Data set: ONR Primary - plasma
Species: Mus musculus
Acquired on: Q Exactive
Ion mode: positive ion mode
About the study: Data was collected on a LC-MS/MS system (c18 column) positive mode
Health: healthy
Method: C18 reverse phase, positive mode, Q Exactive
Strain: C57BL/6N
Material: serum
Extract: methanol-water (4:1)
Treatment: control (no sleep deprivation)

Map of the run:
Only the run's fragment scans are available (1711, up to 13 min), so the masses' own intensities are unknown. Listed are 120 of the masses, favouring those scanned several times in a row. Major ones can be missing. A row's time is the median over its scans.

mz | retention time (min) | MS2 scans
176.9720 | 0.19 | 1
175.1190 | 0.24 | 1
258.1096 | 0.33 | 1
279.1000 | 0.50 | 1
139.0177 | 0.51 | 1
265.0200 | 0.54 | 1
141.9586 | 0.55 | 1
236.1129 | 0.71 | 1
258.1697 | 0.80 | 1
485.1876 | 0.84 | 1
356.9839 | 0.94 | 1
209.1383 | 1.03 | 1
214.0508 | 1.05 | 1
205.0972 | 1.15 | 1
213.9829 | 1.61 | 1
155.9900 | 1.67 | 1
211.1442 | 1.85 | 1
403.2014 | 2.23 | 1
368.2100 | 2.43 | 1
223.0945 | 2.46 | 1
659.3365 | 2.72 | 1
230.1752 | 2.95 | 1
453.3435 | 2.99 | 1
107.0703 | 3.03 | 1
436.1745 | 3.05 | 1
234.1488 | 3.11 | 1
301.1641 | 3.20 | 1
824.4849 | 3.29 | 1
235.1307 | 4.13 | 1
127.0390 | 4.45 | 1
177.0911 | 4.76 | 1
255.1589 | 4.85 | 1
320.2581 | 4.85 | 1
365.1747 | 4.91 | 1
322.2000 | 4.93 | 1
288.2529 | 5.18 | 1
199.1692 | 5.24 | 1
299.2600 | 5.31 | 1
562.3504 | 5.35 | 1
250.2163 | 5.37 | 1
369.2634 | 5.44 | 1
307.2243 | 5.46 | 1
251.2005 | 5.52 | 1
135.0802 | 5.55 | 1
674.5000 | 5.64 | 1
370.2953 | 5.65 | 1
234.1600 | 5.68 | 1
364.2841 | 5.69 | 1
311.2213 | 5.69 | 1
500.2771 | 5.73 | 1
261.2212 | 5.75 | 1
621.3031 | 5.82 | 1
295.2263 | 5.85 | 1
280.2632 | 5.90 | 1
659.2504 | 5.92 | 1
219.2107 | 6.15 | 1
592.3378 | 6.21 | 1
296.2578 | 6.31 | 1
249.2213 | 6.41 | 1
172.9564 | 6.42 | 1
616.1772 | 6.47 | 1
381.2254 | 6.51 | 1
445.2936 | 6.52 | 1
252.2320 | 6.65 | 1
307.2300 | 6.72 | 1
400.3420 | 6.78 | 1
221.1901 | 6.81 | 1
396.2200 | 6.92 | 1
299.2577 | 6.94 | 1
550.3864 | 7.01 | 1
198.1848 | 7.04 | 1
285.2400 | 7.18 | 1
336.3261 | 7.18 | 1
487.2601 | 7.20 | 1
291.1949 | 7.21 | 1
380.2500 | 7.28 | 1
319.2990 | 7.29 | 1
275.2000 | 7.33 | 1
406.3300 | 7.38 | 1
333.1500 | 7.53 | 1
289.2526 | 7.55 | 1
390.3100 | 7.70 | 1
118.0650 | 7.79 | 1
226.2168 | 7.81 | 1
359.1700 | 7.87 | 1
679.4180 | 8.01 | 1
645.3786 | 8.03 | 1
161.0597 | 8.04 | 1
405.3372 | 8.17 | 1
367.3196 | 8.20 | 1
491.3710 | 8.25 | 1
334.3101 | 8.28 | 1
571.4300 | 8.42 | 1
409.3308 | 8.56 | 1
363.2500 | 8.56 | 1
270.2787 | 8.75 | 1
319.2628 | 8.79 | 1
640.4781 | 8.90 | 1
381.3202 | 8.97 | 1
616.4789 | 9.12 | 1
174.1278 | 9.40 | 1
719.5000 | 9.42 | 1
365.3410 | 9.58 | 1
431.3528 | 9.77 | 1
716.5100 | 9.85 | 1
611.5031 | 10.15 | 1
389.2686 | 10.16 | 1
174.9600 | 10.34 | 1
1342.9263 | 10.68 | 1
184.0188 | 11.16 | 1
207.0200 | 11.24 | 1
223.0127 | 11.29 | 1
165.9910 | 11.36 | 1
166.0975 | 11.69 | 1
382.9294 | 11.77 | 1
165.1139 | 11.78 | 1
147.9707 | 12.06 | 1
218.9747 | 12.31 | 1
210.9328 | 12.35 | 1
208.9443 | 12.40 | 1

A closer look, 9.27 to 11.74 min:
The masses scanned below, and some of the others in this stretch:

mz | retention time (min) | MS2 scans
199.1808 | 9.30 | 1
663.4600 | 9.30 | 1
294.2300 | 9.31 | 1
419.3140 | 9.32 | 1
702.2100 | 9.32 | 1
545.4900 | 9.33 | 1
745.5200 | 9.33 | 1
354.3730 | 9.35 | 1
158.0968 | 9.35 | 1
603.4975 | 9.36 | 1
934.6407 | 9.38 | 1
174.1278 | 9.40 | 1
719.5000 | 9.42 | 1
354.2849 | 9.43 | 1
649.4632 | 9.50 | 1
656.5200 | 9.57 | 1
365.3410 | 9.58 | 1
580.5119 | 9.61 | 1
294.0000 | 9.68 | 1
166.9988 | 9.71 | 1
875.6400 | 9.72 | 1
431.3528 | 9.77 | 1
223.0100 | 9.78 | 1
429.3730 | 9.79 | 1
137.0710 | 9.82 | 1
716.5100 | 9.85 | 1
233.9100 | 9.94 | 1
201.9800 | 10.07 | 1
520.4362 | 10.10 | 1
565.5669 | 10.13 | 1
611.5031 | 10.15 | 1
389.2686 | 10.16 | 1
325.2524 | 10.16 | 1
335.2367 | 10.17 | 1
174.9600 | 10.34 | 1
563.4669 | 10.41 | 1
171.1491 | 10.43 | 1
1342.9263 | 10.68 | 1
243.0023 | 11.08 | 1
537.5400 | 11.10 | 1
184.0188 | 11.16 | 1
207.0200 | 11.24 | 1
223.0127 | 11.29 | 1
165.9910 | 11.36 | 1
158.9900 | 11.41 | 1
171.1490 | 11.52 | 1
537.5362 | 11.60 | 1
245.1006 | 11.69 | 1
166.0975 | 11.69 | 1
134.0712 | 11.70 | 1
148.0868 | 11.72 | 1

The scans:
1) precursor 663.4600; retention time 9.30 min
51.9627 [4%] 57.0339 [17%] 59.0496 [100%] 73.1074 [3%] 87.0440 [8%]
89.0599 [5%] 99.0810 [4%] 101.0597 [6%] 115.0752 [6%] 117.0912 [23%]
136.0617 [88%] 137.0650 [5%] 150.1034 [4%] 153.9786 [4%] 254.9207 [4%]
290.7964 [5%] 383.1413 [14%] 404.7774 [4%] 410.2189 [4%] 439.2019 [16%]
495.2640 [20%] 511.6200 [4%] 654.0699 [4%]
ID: Small ions: 136.0617 C5H6N5+, 117.0912 C6H13O2+, 115.0752 C6H11O2+, 101.0597 C5H9O2+, 89.0599 C4H9O2+, 87.0440 C4H7O2+, 59.0496 C3H7O+, 57.0339 C3H5O+. Possible markers: 136.0617 (protonated adenine). Formula: undetermined. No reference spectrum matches.

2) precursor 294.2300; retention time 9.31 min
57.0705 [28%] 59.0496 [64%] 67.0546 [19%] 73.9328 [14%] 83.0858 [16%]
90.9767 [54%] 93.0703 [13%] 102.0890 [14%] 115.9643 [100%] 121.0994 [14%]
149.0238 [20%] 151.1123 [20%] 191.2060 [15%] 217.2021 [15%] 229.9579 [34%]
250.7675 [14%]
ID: Small ions: 93.0703 C7H9+, 83.0858 C6H11+, 67.0546 C5H7+, 59.0496 C3H7O+, 57.0705 C4H9+. Formula: undetermined. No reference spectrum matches.

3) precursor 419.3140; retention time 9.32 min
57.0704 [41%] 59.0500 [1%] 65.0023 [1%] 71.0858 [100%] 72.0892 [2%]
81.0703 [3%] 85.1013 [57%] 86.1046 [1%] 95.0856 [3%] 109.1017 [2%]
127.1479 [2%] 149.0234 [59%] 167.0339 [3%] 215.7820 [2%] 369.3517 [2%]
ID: Small ions: 85.1013 C6H13+, 71.0858 C5H11+, 57.0704 C4H9+. Candidate ion formulas, none certain: C26H43O4+ 0.50. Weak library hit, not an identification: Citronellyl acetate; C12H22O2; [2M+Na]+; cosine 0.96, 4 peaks. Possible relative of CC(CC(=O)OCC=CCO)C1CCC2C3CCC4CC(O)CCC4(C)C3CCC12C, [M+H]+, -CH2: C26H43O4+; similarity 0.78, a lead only.

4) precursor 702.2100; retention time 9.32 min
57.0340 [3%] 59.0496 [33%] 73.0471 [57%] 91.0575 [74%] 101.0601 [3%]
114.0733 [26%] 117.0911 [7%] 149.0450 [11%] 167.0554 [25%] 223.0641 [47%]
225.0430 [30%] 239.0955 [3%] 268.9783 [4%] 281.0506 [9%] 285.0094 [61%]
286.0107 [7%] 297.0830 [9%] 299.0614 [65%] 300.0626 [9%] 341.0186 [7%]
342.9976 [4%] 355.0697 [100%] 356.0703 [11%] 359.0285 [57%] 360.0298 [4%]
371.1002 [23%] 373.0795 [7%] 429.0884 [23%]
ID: Likely siloxane background ion.

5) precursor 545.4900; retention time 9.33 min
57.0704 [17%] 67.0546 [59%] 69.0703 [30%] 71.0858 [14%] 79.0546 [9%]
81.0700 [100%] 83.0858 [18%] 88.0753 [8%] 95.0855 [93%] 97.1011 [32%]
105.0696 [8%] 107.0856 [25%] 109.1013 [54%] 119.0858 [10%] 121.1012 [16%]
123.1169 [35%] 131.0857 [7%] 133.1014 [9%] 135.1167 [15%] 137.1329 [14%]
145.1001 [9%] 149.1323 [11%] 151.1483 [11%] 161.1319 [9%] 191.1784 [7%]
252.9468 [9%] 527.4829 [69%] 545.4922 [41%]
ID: Tentatively the lipid FA 36:3;O2 (C36H66O4, [M+H-H2O]+).
Annotated peaks: 545.4922: C36H65O3+ precursor | 527.4829: C36H63O2+ (loss of H2O) | 161.1319: C12H17+ | 151.1483: C11H19+ | 149.1323: C11H17+ | 137.1329: C10H17+ | 135.1167: C10H15+ | 133.1014: C10H13+ | 131.0857: C10H11+ | 123.1169: C9H15+ | 121.1012: C9H13+ | 119.0858: C9H11+ | 109.1013: C8H13+ | 107.0856: C8H11+ | 105.0696: C8H9+ | 97.1011: C7H13+ | 95.0855: C7H11+ | 83.0858: C6H11+ | 81.0700: C6H9+ | 79.0546: C6H7+ | 71.0858: C5H11+ | 69.0703: C5H9+ | 67.0546: C5H7+ | 57.0704: C4H9+

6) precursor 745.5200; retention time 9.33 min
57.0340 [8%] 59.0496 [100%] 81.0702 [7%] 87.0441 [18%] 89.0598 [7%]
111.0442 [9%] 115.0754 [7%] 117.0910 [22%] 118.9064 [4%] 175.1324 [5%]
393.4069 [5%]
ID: Small ions: 117.0910 C6H13O2+, 115.0754 C6H11O2+, 111.0442 C6H7O2+, 89.0598 C4H9O2+, 87.0441 C4H7O2+, 81.0702 C6H9+, 59.0496 C3H7O+, 57.0340 C3H5O+. Candidate ion formulas, none certain: C51H69O4+ 0.34. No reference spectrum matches.

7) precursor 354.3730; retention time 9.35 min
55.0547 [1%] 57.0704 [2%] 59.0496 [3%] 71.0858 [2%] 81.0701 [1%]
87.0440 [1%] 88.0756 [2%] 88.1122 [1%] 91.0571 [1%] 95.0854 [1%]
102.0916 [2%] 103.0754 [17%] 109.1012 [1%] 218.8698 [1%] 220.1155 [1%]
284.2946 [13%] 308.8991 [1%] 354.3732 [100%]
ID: The ion is C23H48NO+.
Annotated peaks: 354.3732: C23H48NO+ precursor | 284.2946: C18H38NO+ (loss of C5H10) | 102.0916: C5H12NO+ | 95.0854: C7H11+ | 88.0756: C4H10NO+ | 71.0858: C5H11+ | 59.0496: C3H7O+ | 57.0704: C4H9+

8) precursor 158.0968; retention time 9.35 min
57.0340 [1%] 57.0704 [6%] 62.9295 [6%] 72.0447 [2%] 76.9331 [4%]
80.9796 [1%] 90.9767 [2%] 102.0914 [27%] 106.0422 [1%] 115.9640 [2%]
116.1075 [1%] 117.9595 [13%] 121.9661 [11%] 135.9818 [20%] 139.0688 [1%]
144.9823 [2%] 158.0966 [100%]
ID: Formula: undetermined. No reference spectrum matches.

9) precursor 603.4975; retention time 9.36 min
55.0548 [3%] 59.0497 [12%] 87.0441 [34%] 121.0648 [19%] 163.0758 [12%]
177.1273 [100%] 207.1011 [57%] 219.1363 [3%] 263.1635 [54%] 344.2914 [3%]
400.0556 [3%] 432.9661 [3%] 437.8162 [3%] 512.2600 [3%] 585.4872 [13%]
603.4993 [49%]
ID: C38H67O5+ fits the precursor's mass; [M+H]+ of C38H66O5. Structure not assigned.
Annotated peaks: 603.4993: C38H67O5+ precursor | 585.4872: C38H65O4+ (loss of H2O) | 263.1635: C16H23O3+ | 207.1011: C12H15O3+ | 177.1273: C12H17O+ | 163.0758: C10H11O2+ | 121.0648: C8H9O+ | 87.0441: C4H7O2+ | 59.0497: C3H7O+

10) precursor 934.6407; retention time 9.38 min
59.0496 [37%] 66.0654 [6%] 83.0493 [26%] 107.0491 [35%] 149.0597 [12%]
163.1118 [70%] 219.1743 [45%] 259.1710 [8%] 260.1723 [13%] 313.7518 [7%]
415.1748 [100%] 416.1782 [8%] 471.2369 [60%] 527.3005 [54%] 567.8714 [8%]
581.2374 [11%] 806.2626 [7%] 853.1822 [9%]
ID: Tentatively CC(C)(C)c1cc(CCC(=O)OCC(CO)(COC(=O)CCc2cc(C(C)(C)C)c(O)c(C(C)(C)C)c2)COC(=O)CCc2cc(C(C)(C)C)c(O)c(C(C)(C)C)c2)cc(C(C)(C)C)c1O (C56H84O10, [M+NH4]+). Class: Benzene and substituted derivatives.
Annotated peaks: 581.2374: C32H37O10+ | 527.3005: C31H43O7+ | 471.2369: C27H35O7+ | 415.1748: C23H27O7+ | 219.1743: C15H23O+ | 163.1118: C11H15O+ | 149.0597: C9H9O2+ | 107.0491: C7H7O+ | 83.0493: C5H7O+ | 59.0496: C3H7O+
Ranked candidates for C56H84O10 [M+NH4]+: CC(C)(C)c1cc(CCC(=O)OCC(CO)(COC(=O)CCc2cc(C(C)(C)C)c(O)c(C(C)(C)C)c2)COC(=O)CCc2cc(C(C)(C)C)c(O)c(C(C)(C)C)c2)cc(C(C)(C)C)c1O 64% | something else 36%

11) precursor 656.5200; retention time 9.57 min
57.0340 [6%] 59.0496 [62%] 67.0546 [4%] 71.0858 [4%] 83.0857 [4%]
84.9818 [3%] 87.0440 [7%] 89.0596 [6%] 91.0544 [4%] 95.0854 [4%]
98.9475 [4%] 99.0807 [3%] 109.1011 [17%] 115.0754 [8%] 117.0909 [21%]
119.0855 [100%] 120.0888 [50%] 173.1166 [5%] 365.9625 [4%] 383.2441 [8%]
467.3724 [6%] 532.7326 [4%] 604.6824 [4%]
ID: Candidate ion formulas, none certain: C36H70N3O7+ 0.51. Under C36H70N3O7+: fragment formulas: 467.3724 C28H51O5+, 383.2441 C21H35O6+, 173.1166 C9H17O3+, 119.0855 C9H11+, 117.0909 C6H13O2+, 115.0754 C6H11O2+, 109.1011 C8H13+, 87.0440 C4H7O2+, 71.0858 C5H11+, 67.0546 C5H7+, 59.0496 C3H7O+, 57.0340 C3H5O+. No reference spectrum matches.

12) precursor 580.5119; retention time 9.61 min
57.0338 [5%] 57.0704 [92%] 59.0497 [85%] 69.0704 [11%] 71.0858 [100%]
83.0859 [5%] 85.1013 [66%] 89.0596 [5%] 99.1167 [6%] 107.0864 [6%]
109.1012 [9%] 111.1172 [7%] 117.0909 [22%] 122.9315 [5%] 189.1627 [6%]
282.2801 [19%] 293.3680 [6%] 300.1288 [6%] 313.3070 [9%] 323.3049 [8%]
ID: C32H70NO7+; most likely C32H66O7 as [M+NH4]+. No structure assigned. Class: Organooxygen compounds.
Annotated peaks: 282.2801: C18H36NO+ | 117.0909: C6H13O2+ | 111.1172: C8H15+ | 109.1012: C8H13+ | 107.0864: C8H11+ | 99.1167: C7H15+ | 85.1013: C6H13+ | 83.0859: C6H11+ | 71.0858: C5H11+ | 69.0704: C5H9+ | 59.0497: C3H7O+ | 57.0704: C4H9+ | 57.0338: C3H5O+
Ranked candidates for C32H66O7 [M+NH4]+: CCCCCCCCCCCCCCOCC(C)OCC(C)OCC(C)OCC(C)OCC(C)OCC(C)O (in silico) 20% | something else 80%

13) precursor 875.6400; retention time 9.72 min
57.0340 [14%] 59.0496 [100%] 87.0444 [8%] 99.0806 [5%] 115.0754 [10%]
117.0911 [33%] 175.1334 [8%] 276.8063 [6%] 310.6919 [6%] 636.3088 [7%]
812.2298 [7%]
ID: Small ions: 117.0911 C6H13O2+, 115.0754 C6H11O2+, 99.0806 C6H11O+, 87.0444 C4H7O2+, 59.0496 C3H7O+, 57.0340 C3H5O+. Formula: undetermined. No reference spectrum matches.

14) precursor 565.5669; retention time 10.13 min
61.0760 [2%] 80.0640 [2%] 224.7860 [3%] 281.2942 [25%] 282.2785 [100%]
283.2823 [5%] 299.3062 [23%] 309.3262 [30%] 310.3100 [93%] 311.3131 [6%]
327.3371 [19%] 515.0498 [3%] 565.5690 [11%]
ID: [M+H]+ of C36H72N2O2; probably N-[2-(hexadecanoylamino)ethyl]octadecanamide, CCCCCCCCCCCCCCCCCC(=O)NCCNC(=O)CCCCCCCCCCCCCCC or a near isomer. Class: Fatty Acyls.
Annotated peaks: 565.5690: C36H73N2O2+ precursor | 327.3371: C20H43N2O+ | 310.3100: C20H40NO+ | 309.3262: C20H41N2+ | 299.3062: C18H39N2O+ | 282.2785: C18H36NO+ | 281.2942: C18H37N2+

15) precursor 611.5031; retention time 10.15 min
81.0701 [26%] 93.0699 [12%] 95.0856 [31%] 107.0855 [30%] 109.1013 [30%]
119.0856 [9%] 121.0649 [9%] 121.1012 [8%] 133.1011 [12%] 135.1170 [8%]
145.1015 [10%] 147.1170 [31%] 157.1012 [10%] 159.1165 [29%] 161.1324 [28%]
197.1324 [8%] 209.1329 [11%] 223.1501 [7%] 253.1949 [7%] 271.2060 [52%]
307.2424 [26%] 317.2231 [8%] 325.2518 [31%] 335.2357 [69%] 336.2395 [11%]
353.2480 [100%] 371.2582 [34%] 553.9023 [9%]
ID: Best ion formula, uncertain: C40H67O4+.
Annotated peaks: 371.2582: C24H35O3+ | 353.2480: C24H33O2+ | 335.2357: C24H31O+ | 325.2518: C23H33O+ | 307.2424: C23H31+ | 271.2060: C19H27O+ | 253.1949: C19H25+ | 209.1329: C16H17+ | 197.1324: C15H17+ | 161.1324: C12H17+ | 159.1165: C12H15+ | 157.1012: C12H13+ | 147.1170: C11H15+ | 145.1015: C11H13+ | 135.1170: C10H15+ | 133.1011: C10H13+ | 121.1012: C9H13+ | 121.0649: C8H9O+ | 119.0856: C9H11+ | 109.1013: C8H13+ | 107.0855: C8H11+ | 95.0856: C7H11+ | 93.0699: C7H9+ | 81.0701: C6H9+

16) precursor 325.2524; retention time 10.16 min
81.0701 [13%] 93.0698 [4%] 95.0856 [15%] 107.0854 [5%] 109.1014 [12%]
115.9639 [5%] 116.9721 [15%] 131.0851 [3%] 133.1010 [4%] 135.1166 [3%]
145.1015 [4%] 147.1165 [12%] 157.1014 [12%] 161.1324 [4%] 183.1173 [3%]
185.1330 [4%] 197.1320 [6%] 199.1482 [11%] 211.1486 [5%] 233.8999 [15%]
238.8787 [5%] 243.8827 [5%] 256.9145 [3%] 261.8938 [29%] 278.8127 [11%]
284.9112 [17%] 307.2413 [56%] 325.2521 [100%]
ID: The ion is C23H33O+.
Annotated peaks: 325.2521: C23H33O+ precursor | 307.2413: C23H31+ (loss of H2O) | 211.1486: C16H19+ | 199.1482: C15H19+ | 197.1320: C15H17+ | 185.1330: C14H17+ | 183.1173: C14H15+ | 161.1324: C12H17+ | 157.1014: C12H13+ | 147.1165: C11H15+ | 145.1015: C11H13+ | 135.1166: C10H15+ | 133.1010: C10H13+ | 131.0851: C10H11+ | 109.1014: C8H13+ | 107.0854: C8H11+ | 95.0856: C7H11+ | 93.0698: C7H9+ | 81.0701: C6H9+

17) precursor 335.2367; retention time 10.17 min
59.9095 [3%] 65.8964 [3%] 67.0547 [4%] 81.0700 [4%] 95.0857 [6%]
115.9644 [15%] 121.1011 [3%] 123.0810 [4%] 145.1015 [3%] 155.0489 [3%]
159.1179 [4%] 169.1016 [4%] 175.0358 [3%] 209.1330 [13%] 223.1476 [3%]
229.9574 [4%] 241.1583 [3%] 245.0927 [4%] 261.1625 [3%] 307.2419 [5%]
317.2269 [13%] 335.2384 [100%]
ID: Best ion formula, uncertain: C24H31O+. This scan alone may not settle the call.
Annotated peaks: 335.2384: C24H31O+ precursor | 317.2269: C24H29+ (loss of H2O) | 307.2419: C23H31+ (loss of CO) | 241.1583: C17H21O+ (loss of C7H10) | 223.1476: C17H19+ | 209.1330: C16H17+ | 169.1016: C13H13+ | 159.1179: C12H15+ | 155.0489: C11H7O+ | 145.1015: C11H13+ | 123.0810: C8H11O+ | 121.1011: C9H13+ | 95.0857: C7H11+ | 81.0700: C6H9+ | 67.0547: C5H7+
Ranked candidates for C24H34O3 [M+H-2H2O]+: 3-Oxo-5beta-chola-7,11-dien-24-oic Acid, CC(CCC(=O)O)C1CCC2C3=CCC4CC(=O)CCC4(C)C3C=CC21C 13% | something else 87%

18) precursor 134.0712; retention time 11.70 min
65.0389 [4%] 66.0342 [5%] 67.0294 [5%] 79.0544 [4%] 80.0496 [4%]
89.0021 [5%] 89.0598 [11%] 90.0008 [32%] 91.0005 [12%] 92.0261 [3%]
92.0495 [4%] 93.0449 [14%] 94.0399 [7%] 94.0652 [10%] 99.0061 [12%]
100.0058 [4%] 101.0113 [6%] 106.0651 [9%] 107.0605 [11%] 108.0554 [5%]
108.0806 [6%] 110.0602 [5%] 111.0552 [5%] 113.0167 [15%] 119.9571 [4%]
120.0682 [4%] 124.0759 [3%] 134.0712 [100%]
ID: Best ion formula, uncertain: C7H8N3+.

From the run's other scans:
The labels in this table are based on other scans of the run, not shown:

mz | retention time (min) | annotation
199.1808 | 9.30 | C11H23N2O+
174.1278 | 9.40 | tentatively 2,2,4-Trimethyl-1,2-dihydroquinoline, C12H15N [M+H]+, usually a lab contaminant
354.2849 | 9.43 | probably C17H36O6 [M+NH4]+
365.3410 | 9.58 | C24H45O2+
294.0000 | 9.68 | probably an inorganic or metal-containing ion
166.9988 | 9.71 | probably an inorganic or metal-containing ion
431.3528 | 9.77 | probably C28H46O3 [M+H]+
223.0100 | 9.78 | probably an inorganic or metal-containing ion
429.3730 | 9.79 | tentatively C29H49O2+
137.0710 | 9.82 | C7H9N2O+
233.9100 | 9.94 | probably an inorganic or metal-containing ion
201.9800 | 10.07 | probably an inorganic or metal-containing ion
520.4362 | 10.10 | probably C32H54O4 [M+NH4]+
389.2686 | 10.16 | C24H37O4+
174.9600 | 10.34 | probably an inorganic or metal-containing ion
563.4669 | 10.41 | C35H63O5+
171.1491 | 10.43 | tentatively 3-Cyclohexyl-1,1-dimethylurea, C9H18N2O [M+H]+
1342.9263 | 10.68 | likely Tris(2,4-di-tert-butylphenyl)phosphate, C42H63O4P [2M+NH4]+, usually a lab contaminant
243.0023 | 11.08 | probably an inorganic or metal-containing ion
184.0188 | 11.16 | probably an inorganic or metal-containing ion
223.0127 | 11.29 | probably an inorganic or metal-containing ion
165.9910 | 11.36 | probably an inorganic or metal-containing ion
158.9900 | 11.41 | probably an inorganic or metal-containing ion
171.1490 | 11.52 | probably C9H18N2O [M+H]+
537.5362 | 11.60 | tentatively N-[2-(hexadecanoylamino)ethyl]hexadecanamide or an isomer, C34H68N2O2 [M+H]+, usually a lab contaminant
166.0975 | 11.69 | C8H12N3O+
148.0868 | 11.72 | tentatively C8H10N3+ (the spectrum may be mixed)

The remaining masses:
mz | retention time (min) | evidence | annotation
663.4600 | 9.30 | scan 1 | unknown
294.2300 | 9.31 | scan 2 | unknown
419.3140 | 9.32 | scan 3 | unknown
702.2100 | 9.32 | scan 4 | probably a siloxane background ion
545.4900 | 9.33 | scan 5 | tentatively FA 36:3;O2, C36H66O4 [M+H-H2O]+
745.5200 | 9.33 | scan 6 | unknown
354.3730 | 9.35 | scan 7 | C23H48NO+
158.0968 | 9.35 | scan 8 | unknown
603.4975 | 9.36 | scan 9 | probably C38H66O5 [M+H]+
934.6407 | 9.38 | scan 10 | tentatively CC(C)(C)c1cc(CCC(=O)OCC(CO)(COC(=O)CCc2cc(C(C)(C)C)c(O)c(C(C)(C)C)c2)COC(=O)CCc2cc(C(C)(C)C)c(O)c(C(C)(C)C)c2)cc(C(C)(C)C)c1O, C56H84O10 [M+NH4]+, usually a lab contaminant
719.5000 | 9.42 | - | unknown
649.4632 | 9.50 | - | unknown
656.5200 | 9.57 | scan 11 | unknown
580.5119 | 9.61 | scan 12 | probably C32H66O7 [M+NH4]+
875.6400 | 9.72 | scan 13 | unknown
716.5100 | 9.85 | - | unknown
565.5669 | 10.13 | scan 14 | likely N-[2-(hexadecanoylamino)ethyl]octadecanamide or an isomer, C36H72N2O2 [M+H]+, usually a lab contaminant
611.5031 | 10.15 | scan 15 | tentatively C40H67O4+
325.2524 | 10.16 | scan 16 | C23H33O+
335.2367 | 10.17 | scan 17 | tentatively C24H31O+
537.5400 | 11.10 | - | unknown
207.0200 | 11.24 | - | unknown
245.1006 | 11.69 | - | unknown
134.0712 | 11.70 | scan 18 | tentatively C7H8N3+